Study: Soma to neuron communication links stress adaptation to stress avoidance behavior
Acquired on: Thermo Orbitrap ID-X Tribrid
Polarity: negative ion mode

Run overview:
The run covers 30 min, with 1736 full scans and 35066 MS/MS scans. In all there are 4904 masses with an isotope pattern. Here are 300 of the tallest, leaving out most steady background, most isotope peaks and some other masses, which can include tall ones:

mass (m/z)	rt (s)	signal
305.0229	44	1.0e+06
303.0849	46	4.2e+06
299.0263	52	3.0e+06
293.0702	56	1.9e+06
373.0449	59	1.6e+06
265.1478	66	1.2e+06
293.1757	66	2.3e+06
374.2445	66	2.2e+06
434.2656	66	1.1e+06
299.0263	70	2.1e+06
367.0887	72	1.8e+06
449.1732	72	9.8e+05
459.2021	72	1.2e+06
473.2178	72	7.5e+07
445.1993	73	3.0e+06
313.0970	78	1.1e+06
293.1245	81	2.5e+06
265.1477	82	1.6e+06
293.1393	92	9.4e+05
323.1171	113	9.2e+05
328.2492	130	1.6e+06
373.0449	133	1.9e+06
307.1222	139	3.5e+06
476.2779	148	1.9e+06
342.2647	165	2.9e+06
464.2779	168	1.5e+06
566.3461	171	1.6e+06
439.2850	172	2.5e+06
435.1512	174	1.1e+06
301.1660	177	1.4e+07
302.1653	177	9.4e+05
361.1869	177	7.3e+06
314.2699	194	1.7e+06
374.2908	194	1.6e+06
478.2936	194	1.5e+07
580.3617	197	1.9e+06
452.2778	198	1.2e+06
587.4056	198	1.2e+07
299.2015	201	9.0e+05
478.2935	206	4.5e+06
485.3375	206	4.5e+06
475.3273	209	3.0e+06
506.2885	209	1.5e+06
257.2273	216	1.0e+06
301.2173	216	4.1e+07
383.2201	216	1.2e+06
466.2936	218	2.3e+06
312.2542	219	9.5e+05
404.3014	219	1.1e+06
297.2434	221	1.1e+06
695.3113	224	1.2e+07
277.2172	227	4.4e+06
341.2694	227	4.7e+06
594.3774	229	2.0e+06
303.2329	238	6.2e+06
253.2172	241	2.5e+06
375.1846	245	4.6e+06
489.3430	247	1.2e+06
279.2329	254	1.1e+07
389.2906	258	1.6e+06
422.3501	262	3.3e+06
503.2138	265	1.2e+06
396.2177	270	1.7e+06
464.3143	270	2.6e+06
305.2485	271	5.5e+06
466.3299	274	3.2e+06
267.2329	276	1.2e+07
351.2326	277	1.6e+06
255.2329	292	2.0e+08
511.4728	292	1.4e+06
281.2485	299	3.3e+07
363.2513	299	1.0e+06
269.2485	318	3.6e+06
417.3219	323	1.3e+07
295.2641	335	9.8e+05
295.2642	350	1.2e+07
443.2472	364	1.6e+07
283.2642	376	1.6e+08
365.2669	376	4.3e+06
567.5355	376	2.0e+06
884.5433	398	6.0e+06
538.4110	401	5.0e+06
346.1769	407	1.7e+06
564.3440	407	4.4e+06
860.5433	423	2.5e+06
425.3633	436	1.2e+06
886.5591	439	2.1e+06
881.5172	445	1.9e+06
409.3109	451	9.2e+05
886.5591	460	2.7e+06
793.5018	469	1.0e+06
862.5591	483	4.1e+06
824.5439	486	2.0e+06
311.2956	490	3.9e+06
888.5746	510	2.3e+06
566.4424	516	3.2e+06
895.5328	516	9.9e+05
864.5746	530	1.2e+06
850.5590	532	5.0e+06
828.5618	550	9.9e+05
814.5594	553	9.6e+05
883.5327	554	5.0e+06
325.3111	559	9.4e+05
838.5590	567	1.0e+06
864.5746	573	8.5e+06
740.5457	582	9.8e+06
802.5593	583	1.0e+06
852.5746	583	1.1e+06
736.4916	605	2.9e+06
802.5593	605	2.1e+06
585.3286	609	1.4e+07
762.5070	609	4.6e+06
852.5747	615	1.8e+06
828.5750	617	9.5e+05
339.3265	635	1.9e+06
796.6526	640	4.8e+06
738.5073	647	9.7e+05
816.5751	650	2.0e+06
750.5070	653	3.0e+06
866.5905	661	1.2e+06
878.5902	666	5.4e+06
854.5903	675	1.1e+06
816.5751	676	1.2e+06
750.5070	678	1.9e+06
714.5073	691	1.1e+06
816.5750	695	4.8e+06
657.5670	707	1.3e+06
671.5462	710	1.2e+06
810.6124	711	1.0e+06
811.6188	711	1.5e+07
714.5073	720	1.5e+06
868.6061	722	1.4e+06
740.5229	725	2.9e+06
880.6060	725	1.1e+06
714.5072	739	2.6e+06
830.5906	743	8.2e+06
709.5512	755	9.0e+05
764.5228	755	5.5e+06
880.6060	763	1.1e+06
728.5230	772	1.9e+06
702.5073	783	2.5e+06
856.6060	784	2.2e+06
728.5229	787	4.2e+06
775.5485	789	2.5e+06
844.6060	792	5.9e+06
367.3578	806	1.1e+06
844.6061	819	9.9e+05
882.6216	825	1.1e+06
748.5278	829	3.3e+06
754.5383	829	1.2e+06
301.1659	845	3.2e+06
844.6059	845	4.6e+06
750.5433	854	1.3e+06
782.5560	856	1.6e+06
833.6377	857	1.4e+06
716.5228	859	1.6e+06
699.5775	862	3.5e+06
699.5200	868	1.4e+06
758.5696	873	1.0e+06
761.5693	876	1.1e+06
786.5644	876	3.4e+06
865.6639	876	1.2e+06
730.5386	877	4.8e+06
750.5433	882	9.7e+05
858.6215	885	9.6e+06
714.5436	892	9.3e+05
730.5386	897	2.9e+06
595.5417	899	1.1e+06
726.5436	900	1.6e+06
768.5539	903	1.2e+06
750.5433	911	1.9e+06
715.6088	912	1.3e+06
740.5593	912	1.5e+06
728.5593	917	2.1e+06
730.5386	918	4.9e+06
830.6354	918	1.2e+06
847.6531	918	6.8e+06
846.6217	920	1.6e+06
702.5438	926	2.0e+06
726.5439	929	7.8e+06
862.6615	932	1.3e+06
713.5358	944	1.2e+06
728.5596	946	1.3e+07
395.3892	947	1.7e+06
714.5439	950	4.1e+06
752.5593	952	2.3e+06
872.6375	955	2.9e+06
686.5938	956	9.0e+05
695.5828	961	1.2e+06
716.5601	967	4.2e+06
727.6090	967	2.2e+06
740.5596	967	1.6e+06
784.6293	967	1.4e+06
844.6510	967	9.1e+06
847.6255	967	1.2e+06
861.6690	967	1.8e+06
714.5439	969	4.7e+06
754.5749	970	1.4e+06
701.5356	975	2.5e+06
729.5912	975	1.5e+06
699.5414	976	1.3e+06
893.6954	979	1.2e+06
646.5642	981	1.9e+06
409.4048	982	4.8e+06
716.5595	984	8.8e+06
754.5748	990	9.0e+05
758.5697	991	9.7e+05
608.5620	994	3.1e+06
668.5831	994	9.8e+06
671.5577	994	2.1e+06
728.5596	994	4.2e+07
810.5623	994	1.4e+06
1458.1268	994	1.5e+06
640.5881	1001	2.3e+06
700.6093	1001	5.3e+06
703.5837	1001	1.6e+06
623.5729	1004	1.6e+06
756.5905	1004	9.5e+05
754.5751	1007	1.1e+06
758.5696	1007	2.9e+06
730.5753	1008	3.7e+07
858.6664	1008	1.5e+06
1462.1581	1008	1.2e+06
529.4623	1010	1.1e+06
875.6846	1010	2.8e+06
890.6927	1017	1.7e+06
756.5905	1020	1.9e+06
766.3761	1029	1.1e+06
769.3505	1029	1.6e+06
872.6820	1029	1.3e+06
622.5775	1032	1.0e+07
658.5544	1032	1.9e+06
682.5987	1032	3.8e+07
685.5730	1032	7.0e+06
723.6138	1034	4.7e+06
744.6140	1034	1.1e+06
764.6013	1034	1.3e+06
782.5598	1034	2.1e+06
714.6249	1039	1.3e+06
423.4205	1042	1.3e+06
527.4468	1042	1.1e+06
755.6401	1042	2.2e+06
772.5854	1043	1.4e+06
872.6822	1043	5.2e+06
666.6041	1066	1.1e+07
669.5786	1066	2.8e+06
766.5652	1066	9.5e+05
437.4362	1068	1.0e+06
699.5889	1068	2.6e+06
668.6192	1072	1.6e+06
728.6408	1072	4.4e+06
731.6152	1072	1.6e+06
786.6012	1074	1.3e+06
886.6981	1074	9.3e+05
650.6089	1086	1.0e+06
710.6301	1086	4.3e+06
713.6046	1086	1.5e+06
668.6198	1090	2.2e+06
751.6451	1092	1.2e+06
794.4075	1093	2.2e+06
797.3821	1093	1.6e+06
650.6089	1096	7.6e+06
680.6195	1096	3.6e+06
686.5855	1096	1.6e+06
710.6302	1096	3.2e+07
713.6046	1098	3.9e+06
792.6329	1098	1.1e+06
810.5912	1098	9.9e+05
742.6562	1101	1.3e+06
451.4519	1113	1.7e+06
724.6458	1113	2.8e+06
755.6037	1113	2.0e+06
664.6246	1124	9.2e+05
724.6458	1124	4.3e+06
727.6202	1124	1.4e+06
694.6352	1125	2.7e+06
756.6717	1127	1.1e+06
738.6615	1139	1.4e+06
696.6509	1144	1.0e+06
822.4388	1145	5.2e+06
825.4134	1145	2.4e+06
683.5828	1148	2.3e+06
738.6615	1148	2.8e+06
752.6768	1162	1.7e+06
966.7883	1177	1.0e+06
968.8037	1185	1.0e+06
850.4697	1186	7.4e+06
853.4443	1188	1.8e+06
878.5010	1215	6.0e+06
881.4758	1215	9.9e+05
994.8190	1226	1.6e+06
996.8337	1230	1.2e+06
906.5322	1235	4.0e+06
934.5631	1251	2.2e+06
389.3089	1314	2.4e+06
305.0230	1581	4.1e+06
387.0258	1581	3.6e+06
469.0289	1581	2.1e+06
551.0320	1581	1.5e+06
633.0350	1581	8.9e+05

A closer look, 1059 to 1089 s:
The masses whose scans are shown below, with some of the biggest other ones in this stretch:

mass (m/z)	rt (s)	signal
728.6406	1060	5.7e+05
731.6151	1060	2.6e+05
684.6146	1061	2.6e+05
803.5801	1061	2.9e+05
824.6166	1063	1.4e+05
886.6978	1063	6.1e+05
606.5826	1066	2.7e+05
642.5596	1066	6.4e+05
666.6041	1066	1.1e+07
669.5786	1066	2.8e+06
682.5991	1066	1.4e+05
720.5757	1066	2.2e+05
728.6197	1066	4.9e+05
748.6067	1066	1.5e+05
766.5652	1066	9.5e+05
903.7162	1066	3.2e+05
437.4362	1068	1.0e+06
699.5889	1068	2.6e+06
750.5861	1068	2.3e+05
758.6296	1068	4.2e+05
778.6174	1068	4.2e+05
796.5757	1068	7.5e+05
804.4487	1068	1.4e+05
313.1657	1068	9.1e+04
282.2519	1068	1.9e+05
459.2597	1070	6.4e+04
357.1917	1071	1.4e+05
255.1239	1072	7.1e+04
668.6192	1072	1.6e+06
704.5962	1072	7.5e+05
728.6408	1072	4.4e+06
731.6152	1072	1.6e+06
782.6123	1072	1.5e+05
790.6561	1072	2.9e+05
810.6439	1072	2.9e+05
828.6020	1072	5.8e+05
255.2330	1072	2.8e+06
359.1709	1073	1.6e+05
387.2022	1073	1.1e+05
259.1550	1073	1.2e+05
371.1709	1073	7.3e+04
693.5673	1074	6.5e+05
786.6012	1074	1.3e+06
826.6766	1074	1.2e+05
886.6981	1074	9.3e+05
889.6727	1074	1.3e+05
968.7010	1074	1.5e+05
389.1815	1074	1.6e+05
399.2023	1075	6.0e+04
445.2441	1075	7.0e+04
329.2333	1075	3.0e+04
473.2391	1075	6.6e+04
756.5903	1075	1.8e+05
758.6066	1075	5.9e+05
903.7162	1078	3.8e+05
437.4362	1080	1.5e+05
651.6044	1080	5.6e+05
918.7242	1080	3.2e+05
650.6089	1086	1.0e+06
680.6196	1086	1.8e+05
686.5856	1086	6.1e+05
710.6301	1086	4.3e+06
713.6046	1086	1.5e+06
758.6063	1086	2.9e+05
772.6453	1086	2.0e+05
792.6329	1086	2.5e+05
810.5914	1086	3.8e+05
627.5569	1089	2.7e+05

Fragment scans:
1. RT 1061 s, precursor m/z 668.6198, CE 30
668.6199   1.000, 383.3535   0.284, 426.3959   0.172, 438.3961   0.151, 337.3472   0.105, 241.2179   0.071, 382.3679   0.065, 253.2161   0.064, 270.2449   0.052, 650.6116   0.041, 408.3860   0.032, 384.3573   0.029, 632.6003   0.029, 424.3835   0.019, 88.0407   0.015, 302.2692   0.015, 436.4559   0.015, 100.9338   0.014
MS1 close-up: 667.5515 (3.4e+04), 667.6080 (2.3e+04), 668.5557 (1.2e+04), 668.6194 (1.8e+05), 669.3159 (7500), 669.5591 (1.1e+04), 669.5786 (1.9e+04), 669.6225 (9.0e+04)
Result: [M-H]- of Cer 41:0;O4, C41H83NO5.
Fragment ions: 88.0407 = C3H6NO2- | 241.2179 = C15H29O2- | 302.2692 = C17H36NO3- | 337.3472 = C23H45O- | 383.3535 = C24H47O3- | 426.3959 = C26H52NO3- | 438.3961 = C27H52NO3- | 632.6003 = C41H78NO3- loss of 2 H2O | 668.6199 = C41H82NO5- precursor

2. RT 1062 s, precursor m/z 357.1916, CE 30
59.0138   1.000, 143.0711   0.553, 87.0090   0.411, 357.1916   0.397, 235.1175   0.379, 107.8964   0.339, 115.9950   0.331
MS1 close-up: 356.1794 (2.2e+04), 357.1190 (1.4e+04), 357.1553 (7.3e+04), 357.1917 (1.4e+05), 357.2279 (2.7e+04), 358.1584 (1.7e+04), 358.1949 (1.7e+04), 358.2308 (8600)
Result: Ion formula C18H29O7-; adduct and structure open.
Fragment ions: 59.0138 = C2H3O2- | 87.0090 = C3H3O3- | 143.0711 = C7H11O3- | 357.1916 = C18H29O7- precursor

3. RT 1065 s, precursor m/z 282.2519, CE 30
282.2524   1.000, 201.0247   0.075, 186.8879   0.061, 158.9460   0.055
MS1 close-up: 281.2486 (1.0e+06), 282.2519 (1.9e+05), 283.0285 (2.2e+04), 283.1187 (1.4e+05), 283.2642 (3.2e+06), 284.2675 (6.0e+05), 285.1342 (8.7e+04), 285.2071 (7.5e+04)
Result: Ion formula probably C18H33O2-. What was isolated is the M+1 isotope of that ion.

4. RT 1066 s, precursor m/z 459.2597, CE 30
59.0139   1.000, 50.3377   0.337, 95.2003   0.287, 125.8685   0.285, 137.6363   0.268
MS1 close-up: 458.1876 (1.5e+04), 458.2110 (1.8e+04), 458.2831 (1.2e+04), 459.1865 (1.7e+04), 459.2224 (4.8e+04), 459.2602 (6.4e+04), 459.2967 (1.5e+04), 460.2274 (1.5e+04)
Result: Ion formula probably C23H39O9-. A better scan would help confirm this. Much of the strong signal is not assigned to this ion. The spectrum may be mixed.

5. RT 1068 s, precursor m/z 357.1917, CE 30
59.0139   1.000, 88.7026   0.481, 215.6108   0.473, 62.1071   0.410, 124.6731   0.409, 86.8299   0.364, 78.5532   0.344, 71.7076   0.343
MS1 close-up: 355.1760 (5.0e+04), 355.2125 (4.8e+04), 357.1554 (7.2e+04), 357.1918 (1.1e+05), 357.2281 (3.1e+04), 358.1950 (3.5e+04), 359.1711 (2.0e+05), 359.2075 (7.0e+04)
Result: Ion formula probably C18H29O7-. A better scan would help confirm this. Much of the strong signal is not assigned to this ion.

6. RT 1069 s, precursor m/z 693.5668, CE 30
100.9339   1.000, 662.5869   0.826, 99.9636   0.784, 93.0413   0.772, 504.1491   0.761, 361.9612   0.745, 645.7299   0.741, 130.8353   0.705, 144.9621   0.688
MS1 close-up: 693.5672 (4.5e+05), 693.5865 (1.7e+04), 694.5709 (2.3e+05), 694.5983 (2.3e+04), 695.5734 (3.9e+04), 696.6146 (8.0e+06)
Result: Reads as inorganic or metal-containing ion.

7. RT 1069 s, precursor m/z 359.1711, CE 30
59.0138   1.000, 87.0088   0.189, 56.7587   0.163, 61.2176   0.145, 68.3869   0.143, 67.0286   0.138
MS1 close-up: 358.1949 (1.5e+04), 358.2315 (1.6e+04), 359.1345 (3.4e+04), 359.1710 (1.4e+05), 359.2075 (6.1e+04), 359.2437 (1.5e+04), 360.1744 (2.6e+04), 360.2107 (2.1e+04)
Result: Ion formula probably C17H27O8-.
Fragment ions: 59.0138 = C2H3O2- | 87.0088 = C3H3O3-

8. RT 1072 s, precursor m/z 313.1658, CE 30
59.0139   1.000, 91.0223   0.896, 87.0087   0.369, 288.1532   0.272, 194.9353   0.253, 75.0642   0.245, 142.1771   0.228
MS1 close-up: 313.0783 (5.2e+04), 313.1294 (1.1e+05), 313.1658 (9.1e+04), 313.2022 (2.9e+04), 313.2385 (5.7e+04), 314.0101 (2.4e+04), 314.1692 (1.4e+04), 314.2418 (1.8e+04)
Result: Ion formula probably C16H25O6-. A better scan would help confirm this. The spectrum may be mixed.

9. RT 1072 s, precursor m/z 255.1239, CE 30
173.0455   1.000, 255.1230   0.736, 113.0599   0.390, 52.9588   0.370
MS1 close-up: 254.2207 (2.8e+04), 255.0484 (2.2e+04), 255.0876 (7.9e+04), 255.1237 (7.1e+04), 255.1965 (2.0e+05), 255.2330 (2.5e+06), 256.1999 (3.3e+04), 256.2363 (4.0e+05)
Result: Ion formula C13H19O5-; adduct and structure open. A better scan would help confirm this. The spectrum may be mixed.
Fragment ions: 113.0599 = C6H9O2- loss of C7H10O3 | 173.0455 = C7H9O5- loss of C6H10 | 255.1230 = C13H19O5- precursor

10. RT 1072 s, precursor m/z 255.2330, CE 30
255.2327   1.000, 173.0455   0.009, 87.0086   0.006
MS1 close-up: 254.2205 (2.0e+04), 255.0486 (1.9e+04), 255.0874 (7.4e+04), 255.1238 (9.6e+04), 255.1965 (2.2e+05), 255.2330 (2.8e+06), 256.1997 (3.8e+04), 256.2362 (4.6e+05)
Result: Ion formula probably C16H31O2-. A better scan would help confirm this.

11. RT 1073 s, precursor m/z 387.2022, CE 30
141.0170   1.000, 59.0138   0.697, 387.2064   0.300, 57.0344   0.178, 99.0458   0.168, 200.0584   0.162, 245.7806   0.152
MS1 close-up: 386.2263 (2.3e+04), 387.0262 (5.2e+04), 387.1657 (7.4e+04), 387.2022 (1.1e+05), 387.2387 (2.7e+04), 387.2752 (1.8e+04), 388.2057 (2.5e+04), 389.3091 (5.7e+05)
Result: Ion formula probably C19H31O8-. A better scan would help confirm this. The spectrum may be mixed.

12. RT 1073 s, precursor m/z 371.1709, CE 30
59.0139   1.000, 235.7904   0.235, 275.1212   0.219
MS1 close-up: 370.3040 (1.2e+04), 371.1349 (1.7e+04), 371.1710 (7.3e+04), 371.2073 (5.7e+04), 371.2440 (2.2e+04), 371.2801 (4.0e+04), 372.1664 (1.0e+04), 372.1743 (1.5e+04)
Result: Ion formula probably C18H27O8-. The spectrum may be mixed.
Fragment ions: 59.0139 = C2H3O2-

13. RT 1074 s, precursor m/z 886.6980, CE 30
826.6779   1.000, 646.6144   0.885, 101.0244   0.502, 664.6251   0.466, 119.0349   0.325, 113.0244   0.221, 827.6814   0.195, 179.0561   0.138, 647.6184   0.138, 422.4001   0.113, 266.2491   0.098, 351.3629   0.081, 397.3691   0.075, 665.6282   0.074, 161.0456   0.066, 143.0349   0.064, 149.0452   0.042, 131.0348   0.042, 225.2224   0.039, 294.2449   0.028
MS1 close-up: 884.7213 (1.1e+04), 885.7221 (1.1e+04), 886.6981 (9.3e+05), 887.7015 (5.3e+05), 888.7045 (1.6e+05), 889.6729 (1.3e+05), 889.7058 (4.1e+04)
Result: Ion C50H96NO11-, likely [M+CH3COO]- of C48H93NO9; structure open. Likely class: Sphingolipids.
Fragment ions: 101.0244 = C4H5O3- | 113.0244 = C5H5O3- | 119.0349 = C4H7O4- | 131.0348 = C5H7O4- | 143.0349 = C6H7O4- | 149.0452 = C5H9O5- | 161.0456 = C6H9O5- | 179.0561 = C6H11O6- | 266.2491 = C17H32NO- | 351.3629 = C24H47O- | 397.3691 = C25H49O3- | 422.4001 = C27H52NO2- | 646.6144 = C42H80NO3- | 664.6251 = C42H82NO4- | 826.6779 = C48H92NO9- loss of C2H4O2

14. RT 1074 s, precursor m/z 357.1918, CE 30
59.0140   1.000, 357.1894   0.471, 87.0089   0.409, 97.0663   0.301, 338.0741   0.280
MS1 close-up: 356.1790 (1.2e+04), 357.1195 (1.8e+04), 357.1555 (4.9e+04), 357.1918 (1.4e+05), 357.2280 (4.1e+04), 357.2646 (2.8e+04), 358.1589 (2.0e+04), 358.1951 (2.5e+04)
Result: Ion formula C18H29O7-; adduct and structure open.
Fragment ions: 59.0140 = C2H3O2- | 87.0089 = C3H3O3- | 97.0663 = C6H9O- | 357.1894 = C18H29O7- precursor

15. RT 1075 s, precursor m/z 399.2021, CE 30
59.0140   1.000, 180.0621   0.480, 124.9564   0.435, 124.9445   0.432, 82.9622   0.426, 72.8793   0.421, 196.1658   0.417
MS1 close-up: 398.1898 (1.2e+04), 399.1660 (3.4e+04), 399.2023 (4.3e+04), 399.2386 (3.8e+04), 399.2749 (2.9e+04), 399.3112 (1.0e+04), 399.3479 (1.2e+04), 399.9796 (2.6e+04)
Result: Ion formula probably C20H31O8-. Much of the strong signal is not assigned to this ion. The spectrum may be mixed.

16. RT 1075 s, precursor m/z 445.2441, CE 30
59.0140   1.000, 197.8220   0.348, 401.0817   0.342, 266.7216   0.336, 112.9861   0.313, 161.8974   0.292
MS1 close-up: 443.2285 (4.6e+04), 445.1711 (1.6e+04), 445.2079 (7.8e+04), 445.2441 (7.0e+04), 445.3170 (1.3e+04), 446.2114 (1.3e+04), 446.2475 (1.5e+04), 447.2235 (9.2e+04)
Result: Ion formula probably C22H37O9-. A better scan would help confirm this. Much of the strong signal is not assigned to this ion. The spectrum may be mixed.

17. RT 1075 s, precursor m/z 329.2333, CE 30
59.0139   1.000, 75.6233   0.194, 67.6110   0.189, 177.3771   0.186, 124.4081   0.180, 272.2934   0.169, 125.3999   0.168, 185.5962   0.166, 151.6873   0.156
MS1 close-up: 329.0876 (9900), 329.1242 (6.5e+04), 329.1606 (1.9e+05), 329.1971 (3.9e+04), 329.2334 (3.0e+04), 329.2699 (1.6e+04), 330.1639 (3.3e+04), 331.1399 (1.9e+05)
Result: Ion formula probably C18H33O5-. This ion alone may not settle the call. The spectrum may be mixed.

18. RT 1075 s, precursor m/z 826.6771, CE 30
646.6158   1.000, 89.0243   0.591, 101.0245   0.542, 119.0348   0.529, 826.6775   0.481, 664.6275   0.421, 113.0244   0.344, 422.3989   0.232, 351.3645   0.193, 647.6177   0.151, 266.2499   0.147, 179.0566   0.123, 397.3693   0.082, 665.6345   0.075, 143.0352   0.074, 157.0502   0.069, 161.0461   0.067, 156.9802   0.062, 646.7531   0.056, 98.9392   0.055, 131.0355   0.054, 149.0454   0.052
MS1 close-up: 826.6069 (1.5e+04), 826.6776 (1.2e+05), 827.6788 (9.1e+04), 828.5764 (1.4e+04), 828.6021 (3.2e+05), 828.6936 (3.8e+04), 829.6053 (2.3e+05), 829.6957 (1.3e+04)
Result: Appears at about the same time as scan 13, and together they fit one molecule, C48H93NO9, as [M+CH3COO]- there and [M-H]- here. That would make the ion C48H92NO9-.
Fragment ions: 89.0243 = C3H5O3- | 101.0245 = C4H5O3- | 113.0244 = C5H5O3- | 119.0348 = C4H7O4- | 131.0355 = C5H7O4- | 143.0352 = C6H7O4- | 149.0454 = C5H9O5- | 157.0502 = C7H9O4- | 161.0461 = C6H9O5- | 179.0566 = C6H11O6- | 266.2499 = C17H32NO- | 397.3693 = C25H49O3- | 646.6158 = C42H80NO3- loss of C6H12O6 | 826.6775 = C48H92NO9- precursor

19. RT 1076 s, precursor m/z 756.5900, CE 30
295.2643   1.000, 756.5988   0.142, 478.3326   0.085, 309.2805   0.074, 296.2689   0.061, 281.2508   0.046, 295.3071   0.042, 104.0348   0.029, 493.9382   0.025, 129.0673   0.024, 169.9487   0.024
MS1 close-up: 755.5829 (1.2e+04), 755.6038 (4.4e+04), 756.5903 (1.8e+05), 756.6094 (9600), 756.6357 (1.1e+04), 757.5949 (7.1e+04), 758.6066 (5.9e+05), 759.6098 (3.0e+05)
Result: Ion C43H83NO7P-, likely [M-H]- of C43H84NO7P; structure open. Likely class: Glycerophospholipids.
Fragment ions: 295.2643 = C19H35O2- | 309.2805 = C20H37O2- | 756.5988 = C43H83NO7P- precursor

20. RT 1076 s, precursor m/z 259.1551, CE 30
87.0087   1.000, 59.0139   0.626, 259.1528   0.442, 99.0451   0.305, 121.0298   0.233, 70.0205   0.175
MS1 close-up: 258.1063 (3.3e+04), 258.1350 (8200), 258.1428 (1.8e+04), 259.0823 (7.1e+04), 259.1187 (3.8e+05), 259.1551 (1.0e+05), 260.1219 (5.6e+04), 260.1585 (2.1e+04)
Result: Ion formula C13H23O5-; adduct and structure open.
Fragment ions: 59.0139 = C2H3O2- | 87.0087 = C3H3O3- loss of C10H20O2 | 99.0451 = C5H7O2- loss of C8H16O3 | 121.0298 = C7H5O2- | 259.1528 = C13H23O5- precursor

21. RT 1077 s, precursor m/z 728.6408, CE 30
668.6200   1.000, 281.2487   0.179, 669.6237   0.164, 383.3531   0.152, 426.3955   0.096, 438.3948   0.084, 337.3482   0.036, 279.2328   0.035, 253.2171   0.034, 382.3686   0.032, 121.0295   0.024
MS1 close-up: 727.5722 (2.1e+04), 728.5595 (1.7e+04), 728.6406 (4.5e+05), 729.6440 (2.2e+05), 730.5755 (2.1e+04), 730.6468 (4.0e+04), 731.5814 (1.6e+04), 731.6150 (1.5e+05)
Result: Ion C43H86NO7-, likely [M+CH3COO]- of C41H83NO5; structure open. Likely class: Sphingolipids.
Fragment ions: 281.2487 = C18H33O2- | 383.3531 = C24H47O3- | 426.3955 = C26H52NO3- | 438.3948 = C27H52NO3- | 668.6200 = C41H82NO5- loss of C2H4O2

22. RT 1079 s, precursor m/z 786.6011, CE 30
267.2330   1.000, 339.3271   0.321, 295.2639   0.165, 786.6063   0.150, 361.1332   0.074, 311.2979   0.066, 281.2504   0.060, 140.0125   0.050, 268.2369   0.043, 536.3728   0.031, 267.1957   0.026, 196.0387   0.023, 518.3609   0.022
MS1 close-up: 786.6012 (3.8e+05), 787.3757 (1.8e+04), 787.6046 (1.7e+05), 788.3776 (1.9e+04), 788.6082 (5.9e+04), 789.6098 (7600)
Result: Level 3: PE 17:1_22:0 | C44H86NO8P | [M-H]-.
Fragment ions: 140.0125 = C2H7NO4P- | 267.2330 = C17H31O2- | 295.2639 = C19H35O2- | 339.3271 = C22H43O2- | 786.6063 = C44H85NO8P- precursor

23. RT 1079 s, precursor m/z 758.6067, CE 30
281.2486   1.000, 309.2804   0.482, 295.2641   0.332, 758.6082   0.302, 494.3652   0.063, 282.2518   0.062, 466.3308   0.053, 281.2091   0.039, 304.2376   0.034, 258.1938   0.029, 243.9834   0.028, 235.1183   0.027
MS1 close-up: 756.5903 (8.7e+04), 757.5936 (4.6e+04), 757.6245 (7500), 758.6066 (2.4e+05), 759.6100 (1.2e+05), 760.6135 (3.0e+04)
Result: Ion formula C43H85NO7P-; adduct and structure open. Likely class: Glycerophospholipids.
Fragment ions: 281.2486 = C18H33O2- | 295.2641 = C19H35O2- | 309.2804 = C20H37O2- | 466.3308 = C23H49NO6P- | 758.6082 = C43H85NO7P- precursor

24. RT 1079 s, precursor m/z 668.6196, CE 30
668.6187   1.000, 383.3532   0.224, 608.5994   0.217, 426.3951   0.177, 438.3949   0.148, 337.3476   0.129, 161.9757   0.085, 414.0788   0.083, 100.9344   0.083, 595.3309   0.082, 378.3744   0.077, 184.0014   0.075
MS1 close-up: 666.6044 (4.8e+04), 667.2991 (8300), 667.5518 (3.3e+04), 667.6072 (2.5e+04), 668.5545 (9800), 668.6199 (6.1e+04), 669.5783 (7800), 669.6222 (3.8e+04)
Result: Elutes with scan 21, and the two masses fit one molecule, C41H83NO5, as [M+CH3COO]- there and [M-H]- here. That would make the ion C41H82NO5-.
Fragment ions: 337.3476 = C23H45O- | 378.3744 = C25H48NO- | 383.3532 = C24H47O3- | 426.3951 = C26H52NO3- | 438.3949 = C27H52NO3- | 608.5994 = C39H78NO3- loss of C2H4O2 | 668.6187 = C41H82NO5- precursor

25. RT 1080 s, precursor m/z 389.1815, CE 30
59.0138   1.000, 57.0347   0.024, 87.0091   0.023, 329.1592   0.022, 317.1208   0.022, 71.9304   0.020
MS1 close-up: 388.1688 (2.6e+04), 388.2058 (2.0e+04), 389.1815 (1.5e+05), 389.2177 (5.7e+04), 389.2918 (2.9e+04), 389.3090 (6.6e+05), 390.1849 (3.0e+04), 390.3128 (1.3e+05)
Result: Ion formula C18H29O9-; adduct and structure open.
Fragment ions: 59.0138 = C2H3O2-

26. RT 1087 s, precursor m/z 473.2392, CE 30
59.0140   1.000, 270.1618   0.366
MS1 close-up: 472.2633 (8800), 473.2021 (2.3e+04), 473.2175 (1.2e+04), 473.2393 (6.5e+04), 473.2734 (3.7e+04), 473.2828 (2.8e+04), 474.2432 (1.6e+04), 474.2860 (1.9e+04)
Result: Ion formula probably C23H37O10-. This ion alone may not settle the call. The spectrum may be mixed.
Fragment ions: 59.0140 = C2H3O2-

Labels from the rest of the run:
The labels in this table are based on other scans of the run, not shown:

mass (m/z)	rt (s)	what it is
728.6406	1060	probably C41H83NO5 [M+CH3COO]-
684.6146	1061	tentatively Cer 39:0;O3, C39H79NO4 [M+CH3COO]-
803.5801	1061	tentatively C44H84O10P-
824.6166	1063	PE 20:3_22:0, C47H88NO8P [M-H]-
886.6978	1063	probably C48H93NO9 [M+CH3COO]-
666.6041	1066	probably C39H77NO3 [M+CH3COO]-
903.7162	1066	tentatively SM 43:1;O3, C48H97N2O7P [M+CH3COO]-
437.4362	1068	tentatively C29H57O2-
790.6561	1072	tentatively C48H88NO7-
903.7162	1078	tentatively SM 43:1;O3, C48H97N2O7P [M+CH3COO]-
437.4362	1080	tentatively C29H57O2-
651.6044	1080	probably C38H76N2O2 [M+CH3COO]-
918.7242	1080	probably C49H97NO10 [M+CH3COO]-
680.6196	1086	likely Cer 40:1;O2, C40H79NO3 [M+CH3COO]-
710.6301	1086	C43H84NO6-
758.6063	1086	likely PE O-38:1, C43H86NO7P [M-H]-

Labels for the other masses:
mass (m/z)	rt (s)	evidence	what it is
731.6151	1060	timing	probably [M+NO3]- of the molecule that gives 728.6406 (C41H83NO5)
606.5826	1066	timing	probably [M-H]- of the molecule that gives 666.6041 (C39H77NO3)
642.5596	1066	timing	probably [M+Cl]- of the molecule that gives 666.6041 (C39H77NO3)
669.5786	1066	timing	probably [M+NO3]- of the molecule that gives 666.6041 (C39H77NO3)
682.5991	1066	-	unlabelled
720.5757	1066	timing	probably [M+CF3COO]- of the molecule that gives 666.6041 (C39H77NO3)
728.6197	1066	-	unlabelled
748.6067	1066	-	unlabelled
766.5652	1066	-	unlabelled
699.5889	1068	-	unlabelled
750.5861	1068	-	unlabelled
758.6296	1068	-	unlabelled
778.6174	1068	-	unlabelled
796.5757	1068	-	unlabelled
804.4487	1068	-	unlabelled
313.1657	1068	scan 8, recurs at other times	tentatively C16H25O6- (the spectrum may be mixed) (perhaps background, or a peak's tail)
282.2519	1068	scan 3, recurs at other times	perhaps an isotope peak of C18H33O2- (perhaps background, or a peak's tail)
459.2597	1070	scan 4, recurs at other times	tentatively C23H39O9- (the spectrum may be mixed) (perhaps background, or a peak's tail)
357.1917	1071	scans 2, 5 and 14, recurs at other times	C18H29O7- (perhaps background, or a peak's tail)
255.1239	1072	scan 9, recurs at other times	probably C13H19O5- (the spectrum may be mixed) (perhaps background, or a peak's tail)
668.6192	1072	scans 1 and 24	Cer 41:0;O4, C41H83NO5 [M-H]-
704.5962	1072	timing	probably [M+Cl]- of the molecule that gives 668.6192 (Cer 41:0;O4)
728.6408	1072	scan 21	probably C41H83NO5 [M+CH3COO]-
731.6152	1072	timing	probably [M+NO3]- of the molecule that gives 668.6192 (Cer 41:0;O4)
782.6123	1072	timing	probably [M+CF3COO]- of the molecule that gives 668.6192 (Cer 41:0;O4)
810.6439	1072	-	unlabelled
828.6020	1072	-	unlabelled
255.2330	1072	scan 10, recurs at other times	tentatively C16H31O2- (perhaps background, or a peak's tail)
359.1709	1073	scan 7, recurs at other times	tentatively C17H27O8- (perhaps background, or a peak's tail)
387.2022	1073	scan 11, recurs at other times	tentatively C19H31O8- (the spectrum may be mixed) (perhaps background, or a peak's tail)
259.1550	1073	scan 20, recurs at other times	C13H23O5- (perhaps background, or a peak's tail)
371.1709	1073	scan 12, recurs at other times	tentatively C18H27O8- (the spectrum may be mixed) (perhaps background, or a peak's tail)
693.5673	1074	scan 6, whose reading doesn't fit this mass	unlabelled
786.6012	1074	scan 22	PE 17:1_22:0, C44H86NO8P [M-H]-
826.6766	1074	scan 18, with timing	probably [M-H]- of the molecule that gives 886.6981 (C48H93NO9)
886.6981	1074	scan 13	probably C48H93NO9 [M+CH3COO]-
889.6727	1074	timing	probably [M+NO3]- of the molecule that gives 886.6981 (C48H93NO9)
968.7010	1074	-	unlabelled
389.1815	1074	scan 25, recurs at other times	C18H29O9- (perhaps background, or a peak's tail)
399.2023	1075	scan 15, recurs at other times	tentatively C20H31O8- (the spectrum may be mixed) (perhaps background, or a peak's tail)
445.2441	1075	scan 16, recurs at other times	tentatively C22H37O9- (the spectrum may be mixed) (perhaps background, or a peak's tail)
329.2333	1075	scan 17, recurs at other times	tentatively C18H33O5- (the spectrum may be mixed) (perhaps background, or a peak's tail)
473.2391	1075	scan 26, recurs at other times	tentatively C23H37O10- (the spectrum may be mixed) (perhaps background, or a peak's tail)
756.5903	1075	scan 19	probably C43H84NO7P [M-H]-
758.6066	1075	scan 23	C43H85NO7P-
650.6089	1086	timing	probably [M-H]- of the molecule that gives 710.6301 (C41H81NO4)
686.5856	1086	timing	probably [M+Cl]- of the molecule that gives 710.6301 (C41H81NO4)
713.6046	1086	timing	probably [M+NO3]- of the molecule that gives 710.6301 (C41H81NO4)
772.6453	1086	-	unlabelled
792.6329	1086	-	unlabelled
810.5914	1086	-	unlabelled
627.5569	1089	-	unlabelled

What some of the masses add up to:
- At 1060 s, 2 masses probably come from one molecule, C41H83NO5: 728.6406 [M+CH3COO]- and 731.6151 [M+NO3]-.
- At 1066 s, 5 masses probably come from one molecule, C39H77NO3: 666.6041 [M+CH3COO]-, 606.5826 [M-H]-, 642.5596 [M+Cl]-, 669.5786 [M+NO3]- and 720.5757 [M+CF3COO]-.
- At 1072 s, 4 masses probably come from one molecule, Cer 41:0;O4 (C41H83NO5): 668.6192 [M-H]-, 704.5962 [M+Cl]-, 731.6152 [M+NO3]- and 782.6123 [M+CF3COO]-.
- At 1074 s, 3 masses probably come from one molecule, C48H93NO9: 886.6981 [M+CH3COO]-, 826.6766 [M-H]- and 889.6727 [M+NO3]-.
- At 1086 s, 4 masses probably come from one molecule, C41H81NO4: 710.6301 [M+CH3COO]-, 650.6089 [M-H]-, 686.5856 [M+Cl]- and 713.6046 [M+NO3]-.